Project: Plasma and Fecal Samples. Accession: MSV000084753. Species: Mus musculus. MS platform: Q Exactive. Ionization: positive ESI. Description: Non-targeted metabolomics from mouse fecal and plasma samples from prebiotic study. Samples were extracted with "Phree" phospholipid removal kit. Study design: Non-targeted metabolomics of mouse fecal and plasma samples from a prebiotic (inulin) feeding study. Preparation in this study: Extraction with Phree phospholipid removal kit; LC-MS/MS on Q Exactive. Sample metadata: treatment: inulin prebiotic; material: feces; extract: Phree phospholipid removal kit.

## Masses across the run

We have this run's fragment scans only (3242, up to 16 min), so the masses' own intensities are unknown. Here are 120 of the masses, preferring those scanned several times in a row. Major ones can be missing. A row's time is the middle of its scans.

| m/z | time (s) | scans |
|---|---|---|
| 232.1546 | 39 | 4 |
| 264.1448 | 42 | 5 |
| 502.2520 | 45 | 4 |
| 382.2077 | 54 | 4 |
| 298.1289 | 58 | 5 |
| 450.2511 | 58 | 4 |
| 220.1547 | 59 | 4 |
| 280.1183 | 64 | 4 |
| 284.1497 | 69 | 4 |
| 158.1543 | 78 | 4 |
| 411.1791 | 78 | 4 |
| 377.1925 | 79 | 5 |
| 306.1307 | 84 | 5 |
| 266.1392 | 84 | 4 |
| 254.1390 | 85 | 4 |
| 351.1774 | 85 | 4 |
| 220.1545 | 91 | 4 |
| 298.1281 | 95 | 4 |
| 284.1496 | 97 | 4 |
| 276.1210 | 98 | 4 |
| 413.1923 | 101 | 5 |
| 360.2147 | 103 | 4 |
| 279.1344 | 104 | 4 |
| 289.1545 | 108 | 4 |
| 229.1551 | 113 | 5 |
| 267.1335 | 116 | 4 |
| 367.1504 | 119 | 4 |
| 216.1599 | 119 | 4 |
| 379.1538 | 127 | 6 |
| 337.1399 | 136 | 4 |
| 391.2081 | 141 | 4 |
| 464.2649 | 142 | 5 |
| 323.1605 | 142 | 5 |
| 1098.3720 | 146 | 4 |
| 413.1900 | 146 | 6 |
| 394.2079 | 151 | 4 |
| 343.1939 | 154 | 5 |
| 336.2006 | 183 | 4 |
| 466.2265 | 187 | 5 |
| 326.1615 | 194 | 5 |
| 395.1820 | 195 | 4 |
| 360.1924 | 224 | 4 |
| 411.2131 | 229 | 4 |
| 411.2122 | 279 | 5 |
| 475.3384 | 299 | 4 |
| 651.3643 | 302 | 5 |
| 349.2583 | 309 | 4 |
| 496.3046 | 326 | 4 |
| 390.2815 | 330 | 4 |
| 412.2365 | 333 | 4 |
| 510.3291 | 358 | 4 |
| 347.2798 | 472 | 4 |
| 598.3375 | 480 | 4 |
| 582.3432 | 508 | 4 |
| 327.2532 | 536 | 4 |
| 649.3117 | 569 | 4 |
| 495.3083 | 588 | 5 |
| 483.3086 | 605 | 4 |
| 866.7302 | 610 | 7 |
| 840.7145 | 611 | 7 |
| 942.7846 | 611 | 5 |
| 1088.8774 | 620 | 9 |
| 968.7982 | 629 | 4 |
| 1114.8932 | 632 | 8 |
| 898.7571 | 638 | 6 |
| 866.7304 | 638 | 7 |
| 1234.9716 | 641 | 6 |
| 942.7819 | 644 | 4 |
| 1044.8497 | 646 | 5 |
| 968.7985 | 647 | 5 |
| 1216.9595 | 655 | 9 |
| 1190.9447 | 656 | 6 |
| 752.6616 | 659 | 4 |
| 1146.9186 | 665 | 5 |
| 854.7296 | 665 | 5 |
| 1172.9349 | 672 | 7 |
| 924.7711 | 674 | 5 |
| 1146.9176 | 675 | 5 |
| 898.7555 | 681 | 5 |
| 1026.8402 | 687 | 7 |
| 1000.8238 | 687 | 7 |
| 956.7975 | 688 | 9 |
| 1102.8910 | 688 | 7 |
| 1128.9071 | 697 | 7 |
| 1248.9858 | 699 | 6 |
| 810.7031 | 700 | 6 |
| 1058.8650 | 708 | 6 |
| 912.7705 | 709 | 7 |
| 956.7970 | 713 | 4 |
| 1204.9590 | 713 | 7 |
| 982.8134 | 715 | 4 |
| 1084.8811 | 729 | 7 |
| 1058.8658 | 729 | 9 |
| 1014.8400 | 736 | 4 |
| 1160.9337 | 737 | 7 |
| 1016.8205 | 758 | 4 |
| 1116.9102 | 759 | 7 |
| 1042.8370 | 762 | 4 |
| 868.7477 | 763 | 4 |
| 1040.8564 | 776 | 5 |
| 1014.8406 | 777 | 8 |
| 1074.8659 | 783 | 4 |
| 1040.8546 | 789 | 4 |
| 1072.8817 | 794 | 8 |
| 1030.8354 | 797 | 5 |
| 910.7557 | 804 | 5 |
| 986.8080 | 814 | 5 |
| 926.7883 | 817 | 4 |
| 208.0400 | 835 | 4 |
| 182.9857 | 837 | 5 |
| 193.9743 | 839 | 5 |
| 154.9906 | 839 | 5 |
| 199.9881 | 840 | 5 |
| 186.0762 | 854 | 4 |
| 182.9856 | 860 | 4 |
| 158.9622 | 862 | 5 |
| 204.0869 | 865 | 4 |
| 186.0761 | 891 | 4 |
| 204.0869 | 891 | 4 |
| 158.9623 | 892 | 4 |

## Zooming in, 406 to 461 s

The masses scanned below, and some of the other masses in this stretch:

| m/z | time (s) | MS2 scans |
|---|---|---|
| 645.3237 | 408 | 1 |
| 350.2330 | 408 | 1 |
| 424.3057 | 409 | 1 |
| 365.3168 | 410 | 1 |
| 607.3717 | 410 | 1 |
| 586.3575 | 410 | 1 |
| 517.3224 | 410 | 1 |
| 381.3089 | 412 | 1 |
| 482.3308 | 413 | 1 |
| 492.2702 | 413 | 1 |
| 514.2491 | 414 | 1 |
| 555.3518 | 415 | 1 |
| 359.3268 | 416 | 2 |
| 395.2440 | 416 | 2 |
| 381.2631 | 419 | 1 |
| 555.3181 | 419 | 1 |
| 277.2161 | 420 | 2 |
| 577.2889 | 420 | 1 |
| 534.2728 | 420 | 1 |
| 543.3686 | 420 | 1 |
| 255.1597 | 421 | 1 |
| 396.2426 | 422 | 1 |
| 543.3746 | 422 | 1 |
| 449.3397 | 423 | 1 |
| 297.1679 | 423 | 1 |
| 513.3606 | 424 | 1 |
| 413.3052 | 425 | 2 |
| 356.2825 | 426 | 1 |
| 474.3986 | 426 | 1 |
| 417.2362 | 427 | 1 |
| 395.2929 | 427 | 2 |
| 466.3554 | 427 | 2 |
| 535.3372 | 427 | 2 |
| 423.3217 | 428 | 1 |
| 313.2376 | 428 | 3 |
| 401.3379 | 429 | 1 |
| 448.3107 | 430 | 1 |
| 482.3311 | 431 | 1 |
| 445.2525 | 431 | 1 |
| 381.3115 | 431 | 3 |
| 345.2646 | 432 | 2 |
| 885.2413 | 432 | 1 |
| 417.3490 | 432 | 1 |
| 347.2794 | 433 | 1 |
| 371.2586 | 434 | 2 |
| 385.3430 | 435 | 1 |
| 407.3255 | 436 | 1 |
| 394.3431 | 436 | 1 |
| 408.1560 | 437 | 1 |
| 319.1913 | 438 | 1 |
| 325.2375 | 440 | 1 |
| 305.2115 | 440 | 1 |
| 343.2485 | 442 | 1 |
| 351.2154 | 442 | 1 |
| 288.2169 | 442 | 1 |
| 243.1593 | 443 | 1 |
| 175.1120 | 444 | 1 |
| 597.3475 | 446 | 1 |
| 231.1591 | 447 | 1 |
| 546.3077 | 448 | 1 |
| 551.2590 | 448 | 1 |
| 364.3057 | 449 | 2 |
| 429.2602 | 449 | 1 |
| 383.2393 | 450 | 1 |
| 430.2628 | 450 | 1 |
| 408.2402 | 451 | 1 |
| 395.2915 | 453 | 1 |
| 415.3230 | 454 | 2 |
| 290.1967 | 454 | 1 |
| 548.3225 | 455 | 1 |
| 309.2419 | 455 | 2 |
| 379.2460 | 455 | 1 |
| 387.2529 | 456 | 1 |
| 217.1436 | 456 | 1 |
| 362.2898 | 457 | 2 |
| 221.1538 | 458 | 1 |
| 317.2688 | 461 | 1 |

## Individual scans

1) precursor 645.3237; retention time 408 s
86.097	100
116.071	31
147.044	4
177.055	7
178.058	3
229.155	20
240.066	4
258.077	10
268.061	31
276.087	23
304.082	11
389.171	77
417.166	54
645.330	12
Low-mass fragments fit 116.071 C5H10NO2+, 86.097 C5H12N+.

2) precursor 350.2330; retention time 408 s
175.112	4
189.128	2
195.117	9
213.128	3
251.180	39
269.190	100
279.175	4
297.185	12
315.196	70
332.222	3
[M+NH4]+ of C20H28O4; a weak lead is CC(C)(O)c1ccc2c(c1)C(O)CC1C(C)(C(=O)O)CCCC21C or something close to it. (p = 0.63).
Structure candidates for C20H28O4 [M+NH4]+, most likely first: CC(C)(O)c1ccc2c(c1)C(O)CC1C(C)(C(=O)O)CCCC21C, p=0.27; CC(CO)c1ccc2c(c1)C(O)CC1C(C)(C(=O)O)CCCC21C, p=0.12; 1beta,7beta-Dihydroxydehydroabietic acid, CC(C)c1ccc2c(c1)C(O)CC1C(C)(C(=O)O)CCC(O)C21C, p=0.05; CC(C)(O)c1ccc2c(c1)CCC1C(C)(C(=O)O)CCC(O)C21C, p=0.03; CC(O)(CO)c1ccc2c(c1)CCC1C(C)(C(=O)O)CCCC21C, p=0.03; none of these, p=0.50
Fragment ions: m/z 315.196 C20H27O3+ loss of H2O + NH3; m/z 297.185 C20H25O2+ loss of 2 H2O + NH3; m/z 279.175 C20H23O+; m/z 269.190 C19H25O+; m/z 251.180 C19H23+

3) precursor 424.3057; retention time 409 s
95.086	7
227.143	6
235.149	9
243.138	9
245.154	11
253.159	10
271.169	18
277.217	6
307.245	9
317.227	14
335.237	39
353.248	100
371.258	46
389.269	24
[M+NH4]+ of C24H38O5; best candidate, uncertain: 7-Ketodeoxycholic acid, CC(CCC(=O)O)C1CCC2C3C(=O)CC4CC(O)CCC4(C)C3CC(O)C12C. (p = 0.65). Class: Steroids and steroid derivatives.
Structure candidates for C24H38O5 [M+NH4]+, most likely first: 7-Ketodeoxycholic acid, CC(CCC(=O)O)C1CCC2C3C(=O)CC4CC(O)CCC4(C)C3CC(O)C12C, p=0.65; none of these, p=0.35
Fragment ions: m/z 389.269 C24H37O4+ loss of H2O + NH3; m/z 371.258 C24H35O3+ loss of 2 H2O + NH3; m/z 353.248 C24H33O2+; m/z 335.237 C24H31O+; m/z 277.217 C18H29O2+ loss of C6H13NO3; m/z 227.143 C16H19O+; m/z 95.086 C7H11+

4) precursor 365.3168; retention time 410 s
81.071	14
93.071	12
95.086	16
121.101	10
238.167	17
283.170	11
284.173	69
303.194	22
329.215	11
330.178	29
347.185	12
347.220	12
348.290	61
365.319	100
Composition C22H41N2O2+; not identified further. Another ion of the same compound would help confirm this.

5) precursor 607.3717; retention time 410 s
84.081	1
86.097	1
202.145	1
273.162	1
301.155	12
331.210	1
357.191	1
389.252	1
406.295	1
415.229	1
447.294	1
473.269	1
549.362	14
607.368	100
Low-mass fragments fit 86.097 C5H12N+, 84.081 C5H10N+.

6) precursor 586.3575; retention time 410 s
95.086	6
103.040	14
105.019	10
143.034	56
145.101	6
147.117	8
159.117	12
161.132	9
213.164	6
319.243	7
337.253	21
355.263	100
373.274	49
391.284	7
Ion C30H52NO10+, likely [M+NH4]+ of C30H48O10; structure open. (p = 0.93).
Fragment ions: m/z 391.284 C24H39O4+ loss of C6H13NO6; m/z 373.274 C24H37O3+; m/z 319.243 C24H31+; m/z 213.164 C16H21+; m/z 161.132 C12H17+; m/z 159.117 C12H15+; m/z 147.117 C11H15+; m/z 145.101 C11H13+; m/z 143.034 C6H7O4+; m/z 105.019 C3H5O4+; m/z 103.040 C4H7O3+; m/z 95.086 C7H11+

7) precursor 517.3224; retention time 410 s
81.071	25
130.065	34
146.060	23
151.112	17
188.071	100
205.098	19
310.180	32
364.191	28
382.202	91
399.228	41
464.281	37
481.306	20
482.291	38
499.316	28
Low-mass fragments fit 151.112 C10H15O+, 130.065 C9H8N+, 81.071 C6H9+.

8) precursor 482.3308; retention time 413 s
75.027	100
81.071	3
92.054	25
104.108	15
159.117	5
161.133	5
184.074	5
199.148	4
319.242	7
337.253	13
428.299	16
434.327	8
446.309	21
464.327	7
[M+H]+ of C27H47NO4S; best candidate, uncertain: CSCCNC(=O)CCC(C)C1CCC2C3C(O)C(O)C4CC(O)CCC4(C)C3CCC12C. (p = 0.57).
Structure candidates for C27H47NO4S [M+H]+, most likely first: CSCCNC(=O)CCC(C)C1CCC2C3C(O)C(O)C4CC(O)CCC4(C)C3CCC12C, p=0.57; CSCCNC(=O)CCC(C)C1CCC2C3C(O)CC4CC(O)CCC4(C)C3CC(O)C12C, p=0.17; none of these, p=0.26
Fragment ions: m/z 446.309 C27H44NO2S+ loss of 2 H2O; m/z 434.327 C26H44NO4+ loss of CH4S; m/z 428.299 C27H42NOS+ loss of 3 H2O; m/z 337.253 C24H33O+; m/z 319.242 C24H31+; m/z 161.133 C12H17+; m/z 159.117 C12H15+; m/z 104.108 C5H14NO+; m/z 92.054 C3H10NS+; m/z 75.027 C3H7S+

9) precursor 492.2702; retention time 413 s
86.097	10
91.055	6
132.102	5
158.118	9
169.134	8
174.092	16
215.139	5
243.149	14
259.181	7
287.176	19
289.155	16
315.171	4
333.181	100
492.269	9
Ion formula probably C25H38N3O7+. (p = 0.52).
Fragment ions: m/z 492.269 C25H38N3O7+ precursor; m/z 333.181 C18H25N2O4+ loss of C7H13NO3; m/z 315.171 C18H23N2O3+ loss of C7H15NO4; m/z 289.155 C16H21N2O3+; m/z 287.176 C17H23N2O2+; m/z 259.181 C16H23N2O+; m/z 243.149 C15H19N2O+; m/z 215.139 C10H19N2O3+; m/z 174.092 C11H12NO+; m/z 169.134 C9H17N2O+; m/z 158.118 C8H16NO2+; m/z 132.102 C6H14NO2+; m/z 91.055 C7H7+; m/z 86.097 C5H12N+

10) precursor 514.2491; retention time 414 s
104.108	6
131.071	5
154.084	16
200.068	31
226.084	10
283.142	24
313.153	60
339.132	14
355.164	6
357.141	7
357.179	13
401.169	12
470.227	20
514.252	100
Low-mass fragments fit 131.071 C6H11O3+, 104.108 C5H14NO+.

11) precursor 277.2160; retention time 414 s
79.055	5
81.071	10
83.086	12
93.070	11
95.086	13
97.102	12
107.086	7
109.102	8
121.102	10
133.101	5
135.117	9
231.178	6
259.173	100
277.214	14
Composition C18H29O2+; not identified further. Some main peaks are unassigned, so the spectrum may be mixed.

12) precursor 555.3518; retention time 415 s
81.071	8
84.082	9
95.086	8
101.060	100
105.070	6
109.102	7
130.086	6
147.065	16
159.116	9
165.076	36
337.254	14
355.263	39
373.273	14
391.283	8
Low-mass fragments fit 130.086 C6H12NO2+, 109.102 C8H13+, 105.070 C8H9+, 101.060 C5H9O2+, 95.086 C7H11+, 84.082 C5H10N+, 81.071 C6H9+.

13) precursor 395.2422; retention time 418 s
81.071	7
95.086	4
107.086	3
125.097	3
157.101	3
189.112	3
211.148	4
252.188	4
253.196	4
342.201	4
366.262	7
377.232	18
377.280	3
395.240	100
Mass differences fit H2O to 377.232. Low-mass fragments fit 157.101 C12H13+, 125.097 C8H13O+, 107.086 C8H11+, 95.086 C7H11+, 81.071 C6H9+.

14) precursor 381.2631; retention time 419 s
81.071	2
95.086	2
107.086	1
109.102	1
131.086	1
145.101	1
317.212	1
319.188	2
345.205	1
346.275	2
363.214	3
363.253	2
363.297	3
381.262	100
Mass differences fit H2O to 363.253. Low-mass fragments fit 145.101 C11H13+, 131.086 C10H11+, 109.102 C8H13+, 107.086 C8H11+, 95.086 C7H11+, 81.071 C6H9+.

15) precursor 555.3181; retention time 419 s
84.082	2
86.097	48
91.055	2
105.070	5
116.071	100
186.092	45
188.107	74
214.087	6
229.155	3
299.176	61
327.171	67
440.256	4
Candidate ion formulas, none certain: C30H43N4O6+ 0.13. Low-mass fragments fit 116.071 C5H10NO2+, 105.070 C8H9+, 86.097 C5H12N+.

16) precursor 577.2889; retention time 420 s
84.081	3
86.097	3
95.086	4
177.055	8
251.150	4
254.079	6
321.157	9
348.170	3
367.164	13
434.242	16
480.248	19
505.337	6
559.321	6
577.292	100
Low-mass fragments fit 95.086 C7H11+, 86.097 C5H12N+, 84.081 C5H10N+.

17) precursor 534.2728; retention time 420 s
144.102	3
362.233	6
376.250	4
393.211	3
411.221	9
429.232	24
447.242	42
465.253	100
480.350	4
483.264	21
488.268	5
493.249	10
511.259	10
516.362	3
Candidate ion formulas, none certain: C25H44NO9S+ 0.43.

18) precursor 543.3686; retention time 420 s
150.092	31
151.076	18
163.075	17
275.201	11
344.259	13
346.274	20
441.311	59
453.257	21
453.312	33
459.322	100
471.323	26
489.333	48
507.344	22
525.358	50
Mass differences fit H2O to 525.358. Low-mass fragments fit 150.092 C9H12NO+.

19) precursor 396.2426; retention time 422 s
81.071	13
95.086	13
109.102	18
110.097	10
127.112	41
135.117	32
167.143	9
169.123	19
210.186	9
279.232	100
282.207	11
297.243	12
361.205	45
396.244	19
Ion C18H38NO6S+, likely [M+NH4]+ of C18H34O6S; structure open. (p = 0.77).
Structure candidates for C18H34O6S [M+NH4]+, most likely first: 9-(3-heptyloxiran-2-yl)-9-sulfononanoic acid, CCCCCCCC1OC1C(CCCCCCCC(=O)O)S(=O)(=O)O, p=0.04; CCCCCCCC(=O)CC(CCCCCCCC(=O)O)S(=O)(=O)O (in silico), p=0.04; CCCCCCCC(=O)C(CCCCCCCCC(=O)O)S(=O)(=O)O (in silico), p=0.03; none of these, p=0.89
Fragment ions: m/z 396.244 C18H38NO6S+ precursor; m/z 361.205 C18H33O5S+ loss of H2O + NH3; m/z 297.243 C18H33O3+; m/z 282.207 C16H28NO3+; m/z 210.186 C13H24NO+; m/z 169.123 C10H17O2+; m/z 167.143 C11H19O+; m/z 135.117 C10H15+; m/z 127.112 C8H15O+; m/z 109.102 C8H13+; m/z 95.086 C7H11+; m/z 81.071 C6H9+

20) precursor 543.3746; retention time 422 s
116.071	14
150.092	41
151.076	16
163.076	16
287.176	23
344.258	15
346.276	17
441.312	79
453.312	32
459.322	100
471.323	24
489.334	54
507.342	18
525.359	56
Low-mass fragments fit 150.092 C9H12NO+, 116.071 C5H10NO2+.

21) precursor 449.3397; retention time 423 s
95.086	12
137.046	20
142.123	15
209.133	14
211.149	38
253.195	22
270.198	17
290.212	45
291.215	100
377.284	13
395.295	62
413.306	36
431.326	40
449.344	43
Low-mass fragments fit 142.123 C8H16NO+, 137.046 C5H5N4O+, 95.086 C7H11+.

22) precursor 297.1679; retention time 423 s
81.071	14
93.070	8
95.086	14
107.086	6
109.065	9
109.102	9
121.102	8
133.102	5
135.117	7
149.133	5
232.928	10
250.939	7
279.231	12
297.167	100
Ion C14H26NaO5+, likely [M+Na]+ of C14H26O5; structure open. Another ion of the same compound would help confirm this. (p = 0.82).
Fragment ions: m/z 297.167 C14H26NaO5+ precursor; m/z 149.133 C11H17+; m/z 135.117 C10H15+; m/z 133.102 C10H13+; m/z 121.102 C9H13+; m/z 109.102 C8H13+ loss of C6H13NaO5; m/z 109.065 C7H9O+; m/z 107.086 C8H11+; m/z 95.086 C7H11+; m/z 93.070 C7H9+; m/z 81.071 C6H9+

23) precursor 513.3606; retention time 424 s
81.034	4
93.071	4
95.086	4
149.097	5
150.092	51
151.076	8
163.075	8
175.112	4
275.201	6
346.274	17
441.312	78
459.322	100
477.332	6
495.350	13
Mass differences fit H2O to 495.350. Low-mass fragments fit 150.092 C9H12NO+, 149.097 C10H13O+.

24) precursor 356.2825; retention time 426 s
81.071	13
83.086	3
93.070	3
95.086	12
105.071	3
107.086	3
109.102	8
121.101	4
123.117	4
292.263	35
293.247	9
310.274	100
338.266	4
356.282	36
Low-mass fragments fit 109.102 C8H13+, 95.086 C7H11+, 81.071 C6H9+.

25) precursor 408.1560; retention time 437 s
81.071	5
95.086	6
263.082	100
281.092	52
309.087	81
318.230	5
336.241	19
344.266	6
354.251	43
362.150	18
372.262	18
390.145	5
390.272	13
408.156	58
Ion C22H22N3O5+, likely [M+H]+ of C22H21N3O5; structure open. (p = 0.90).
Structure candidates for C22H21N3O5 [M+H]+, most likely first: CC(C)C(NC(=O)c1cc2c([nH]c3ccccc32)c(-c2ccc(CO)o2)n1)C(=O)O (in silico), p=0.23; none of these, p=0.77
Fragment ions: m/z 408.156 C22H22N3O5+ precursor; m/z 390.145 C22H20N3O4+ loss of H2O; m/z 362.150 C21H20N3O3+ loss of CH2O2; m/z 309.087 C17H13N2O4+ loss of C5H9NO; m/z 281.092 C16H13N2O3+ loss of C6H9NO2; m/z 263.082 C16H11N2O2+ loss of C6H11NO3; m/z 95.086 C7H11+; m/z 81.071 C6H9+

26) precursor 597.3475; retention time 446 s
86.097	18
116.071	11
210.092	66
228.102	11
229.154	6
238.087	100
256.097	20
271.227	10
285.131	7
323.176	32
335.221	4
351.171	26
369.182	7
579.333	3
Low-mass fragments fit 116.071 C5H10NO2+, 86.097 C5H12N+.

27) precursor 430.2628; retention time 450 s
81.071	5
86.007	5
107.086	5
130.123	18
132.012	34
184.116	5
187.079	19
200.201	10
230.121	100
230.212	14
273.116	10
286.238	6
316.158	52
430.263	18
Candidate ion formulas, none certain: C22H40NO5S+ 0.74. Assuming C22H40NO5S+: assigned ions: 316.158 C15H26NO4S+, 286.238 C16H32NO3+, 273.116 C13H21O4S+, 230.212 C13H28NO2+, 230.121 C11H20NO2S+, 200.201 C12H26NO+, 187.079 C9H15O2S+, 184.116 C10H18NS+, 132.012 C4H6NO2S+, 130.123 C7H16NO+, 107.086 C8H11+, 86.007 C3H4NS+, 81.071 C6H9+.

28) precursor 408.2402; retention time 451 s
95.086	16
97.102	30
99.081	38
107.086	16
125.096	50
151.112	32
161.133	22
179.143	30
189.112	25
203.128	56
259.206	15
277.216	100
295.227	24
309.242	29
Ion formula probably C19H38NO6S+. This scan alone may not settle the call. (p = 0.70).
Fragment ions: m/z 309.242 C19H33O3+; m/z 295.227 C18H31O3+; m/z 277.216 C18H29O2+; m/z 259.206 C18H27O+; m/z 203.128 C10H19O4+; m/z 189.112 C9H17O4+; m/z 179.143 C12H19O+; m/z 161.133 C12H17+; m/z 151.112 C10H15O+; m/z 125.096 C8H13O+; m/z 107.086 C8H11+; m/z 99.081 C6H11O+; m/z 97.102 C7H13+; m/z 95.086 C7H11+

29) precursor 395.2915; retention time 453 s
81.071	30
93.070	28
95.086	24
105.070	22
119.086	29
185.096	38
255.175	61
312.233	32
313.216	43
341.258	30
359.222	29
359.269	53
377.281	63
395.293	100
Ion formula probably C22H39N2O4+. (p = 0.69).
Fragment ions: m/z 395.293 C22H39N2O4+ precursor; m/z 377.281 C22H37N2O3+ loss of H2O; m/z 359.269 C22H35N2O2+ loss of 2 H2O; m/z 341.258 C22H33N2O+ loss of 3 H2O; m/z 313.216 C21H29O2+; m/z 312.233 C21H30NO+; m/z 185.096 C13H13O+; m/z 119.086 C9H11+; m/z 105.070 C8H9+; m/z 95.086 C7H11+; m/z 93.070 C7H9+; m/z 81.071 C6H9+

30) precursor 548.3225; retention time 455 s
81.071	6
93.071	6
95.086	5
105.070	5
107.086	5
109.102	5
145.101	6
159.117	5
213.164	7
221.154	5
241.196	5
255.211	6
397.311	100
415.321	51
Ion C27H50NO8S+, likely [M+NH4]+ of C27H46O8S; structure open.

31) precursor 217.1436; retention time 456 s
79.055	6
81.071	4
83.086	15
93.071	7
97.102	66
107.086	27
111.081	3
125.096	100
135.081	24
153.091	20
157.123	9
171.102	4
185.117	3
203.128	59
Likely Dimethyl azelate, COC(=O)CCCCCCCC(=O)OC (C11H20O4, [M+H]+). (p = 0.71). Class: Fatty Acyls.
Structure candidates for C11H20O4 [M+H]+, most likely first: Dimethyl azelate, COC(=O)CCCCCCCC(=O)OC, p=0.71; 10-Methoxy-10-oxodecanoic acid, COC(=O)CCCCCCCCC(=O)O, p=0.04; none of these, p=0.25
Fragment ions: m/z 203.128 C10H19O4+ loss of CH2; m/z 157.123 C9H17O2+ (*CCCCCCCC(=O)OC); m/z 153.091 C9H13O2+; m/z 135.081 C9H11O+; m/z 125.096 C8H13O+ loss of C3H8O3; m/z 107.086 C8H11+; m/z 97.102 C7H13+ loss of C4H8O4; m/z 93.071 C7H9+; m/z 83.086 C6H11+ loss of C5H10O4; m/z 81.071 C6H9+ loss of C5H12O4; m/z 79.055 C6H7+

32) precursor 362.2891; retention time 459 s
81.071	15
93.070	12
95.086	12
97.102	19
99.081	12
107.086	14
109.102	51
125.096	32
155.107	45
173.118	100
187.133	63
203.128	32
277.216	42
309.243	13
Ion C19H40NO5+, likely [M+NH4]+ of C19H36O5; structure open. (p = 0.96).
Fragment ions: m/z 309.243 C19H33O3+ loss of 2 H2O + NH3; m/z 277.216 C18H29O2+; m/z 203.128 C10H19O4+ loss of C9H21NO; m/z 187.133 C10H19O3+ loss of C9H21NO2; m/z 173.118 C9H17O3+ loss of C10H23NO2; m/z 155.107 C9H15O2+; m/z 125.096 C8H13O+; m/z 109.102 C8H13+; m/z 107.086 C8H11+; m/z 99.081 C6H11O+; m/z 97.102 C7H13+; m/z 95.086 C7H11+; m/z 93.070 C7H9+; m/z 81.071 C6H9+

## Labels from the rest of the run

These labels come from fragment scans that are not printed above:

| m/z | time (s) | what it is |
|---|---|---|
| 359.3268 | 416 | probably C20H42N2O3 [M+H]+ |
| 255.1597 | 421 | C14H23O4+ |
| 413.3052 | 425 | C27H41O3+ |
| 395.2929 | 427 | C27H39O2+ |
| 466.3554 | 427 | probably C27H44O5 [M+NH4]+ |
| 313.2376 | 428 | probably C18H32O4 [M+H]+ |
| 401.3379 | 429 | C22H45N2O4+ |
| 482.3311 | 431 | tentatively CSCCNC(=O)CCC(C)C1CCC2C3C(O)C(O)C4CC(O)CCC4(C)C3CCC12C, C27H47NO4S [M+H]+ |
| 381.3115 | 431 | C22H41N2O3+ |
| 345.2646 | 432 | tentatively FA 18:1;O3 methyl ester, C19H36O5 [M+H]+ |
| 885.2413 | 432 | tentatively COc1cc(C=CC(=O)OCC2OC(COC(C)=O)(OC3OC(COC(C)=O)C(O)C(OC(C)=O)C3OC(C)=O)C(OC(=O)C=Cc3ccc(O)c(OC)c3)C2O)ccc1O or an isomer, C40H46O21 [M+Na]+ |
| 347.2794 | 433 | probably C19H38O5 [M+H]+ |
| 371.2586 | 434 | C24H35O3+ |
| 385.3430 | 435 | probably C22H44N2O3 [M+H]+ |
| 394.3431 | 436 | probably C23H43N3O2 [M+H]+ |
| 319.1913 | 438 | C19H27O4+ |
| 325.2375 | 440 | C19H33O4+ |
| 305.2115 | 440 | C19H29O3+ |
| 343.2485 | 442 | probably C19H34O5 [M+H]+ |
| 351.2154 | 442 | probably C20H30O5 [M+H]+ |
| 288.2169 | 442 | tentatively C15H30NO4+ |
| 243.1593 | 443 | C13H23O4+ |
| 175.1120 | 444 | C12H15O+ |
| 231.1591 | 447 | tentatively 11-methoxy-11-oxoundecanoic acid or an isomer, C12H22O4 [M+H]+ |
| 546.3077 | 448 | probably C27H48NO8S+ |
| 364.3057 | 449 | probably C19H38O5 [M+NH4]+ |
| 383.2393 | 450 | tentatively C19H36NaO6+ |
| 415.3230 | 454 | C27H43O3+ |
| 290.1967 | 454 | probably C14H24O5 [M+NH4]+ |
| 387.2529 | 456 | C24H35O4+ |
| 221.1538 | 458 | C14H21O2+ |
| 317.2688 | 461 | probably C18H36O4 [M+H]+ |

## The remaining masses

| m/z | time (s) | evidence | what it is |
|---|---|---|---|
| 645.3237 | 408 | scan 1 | not assigned |
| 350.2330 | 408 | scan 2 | tentatively CC(C)(O)c1ccc2c(c1)C(O)CC1C(C)(C(=O)O)CCCC21C or an isomer, C20H28O4 [M+NH4]+ |
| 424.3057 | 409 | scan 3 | tentatively 7-Ketodeoxycholic acid, C24H38O5 [M+NH4]+ |
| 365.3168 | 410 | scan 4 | probably C22H41N2O2+ |
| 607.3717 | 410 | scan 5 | not assigned |
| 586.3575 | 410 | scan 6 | probably C30H48O10 [M+NH4]+ |
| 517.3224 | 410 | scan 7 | not assigned |
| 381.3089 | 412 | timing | probably [M+Na]+ of the molecule that gives 359.3268 (C20H42N2O3) |
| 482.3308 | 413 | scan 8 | tentatively CSCCNC(=O)CCC(C)C1CCC2C3C(O)C(O)C4CC(O)CCC4(C)C3CCC12C, C27H47NO4S [M+H]+ |
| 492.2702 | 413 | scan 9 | tentatively C25H38N3O7+ |
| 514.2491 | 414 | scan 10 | not assigned |
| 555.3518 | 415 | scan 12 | not assigned |
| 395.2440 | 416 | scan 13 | not assigned |
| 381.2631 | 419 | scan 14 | not assigned |
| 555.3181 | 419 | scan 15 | not assigned |
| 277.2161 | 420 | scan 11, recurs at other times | probably C18H29O2+ (the spectrum may be mixed) (perhaps background, or a peak's tail) |
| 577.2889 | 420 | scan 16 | not assigned |
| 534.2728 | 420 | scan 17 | not assigned |
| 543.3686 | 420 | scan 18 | not assigned |
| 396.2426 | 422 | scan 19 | probably C18H34O6S [M+NH4]+ |
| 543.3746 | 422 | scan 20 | not assigned |
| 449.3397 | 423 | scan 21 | not assigned |
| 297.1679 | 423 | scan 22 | probably C14H26O5 [M+Na]+ |
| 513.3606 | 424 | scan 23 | not assigned |
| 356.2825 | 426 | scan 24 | not assigned |
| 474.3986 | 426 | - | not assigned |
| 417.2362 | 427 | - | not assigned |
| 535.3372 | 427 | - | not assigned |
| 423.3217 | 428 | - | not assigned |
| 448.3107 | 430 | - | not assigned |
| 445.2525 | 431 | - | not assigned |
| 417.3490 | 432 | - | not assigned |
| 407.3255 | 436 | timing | probably [M+Na]+ of the molecule that gives 385.3430 (C22H44N2O3) |
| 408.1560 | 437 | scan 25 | probably C22H21N3O5 [M+H]+ |
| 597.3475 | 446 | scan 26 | not assigned |
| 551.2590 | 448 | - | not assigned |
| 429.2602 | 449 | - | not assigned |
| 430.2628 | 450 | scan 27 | not assigned |
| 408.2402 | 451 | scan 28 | tentatively C19H38NO6S+ |
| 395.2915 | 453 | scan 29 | tentatively C22H39N2O4+ |
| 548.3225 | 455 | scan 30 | probably C27H46O8S [M+NH4]+ |
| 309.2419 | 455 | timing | probably [M+H-2H2O]+ of the molecule that gives 362.2898 (C19H36O5) |
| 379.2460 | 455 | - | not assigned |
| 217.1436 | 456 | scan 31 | likely Dimethyl azelate, C11H20O4 [M+H]+ |
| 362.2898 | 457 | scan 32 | probably C19H36O5 [M+NH4]+ |

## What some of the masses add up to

- At 416 s, 2 masses probably come from one molecule, C20H42N2O3: 359.3268 [M+H]+ and 381.3089 [M+Na]+.
- At 435 s, 2 masses probably come from one molecule, C22H44N2O3: 385.3430 [M+H]+ and 407.3255 [M+Na]+.
- At 457 s, 2 masses probably come from one molecule, C19H36O5: 362.2898 [M+NH4]+ and 309.2419 [M+H-2H2O]+.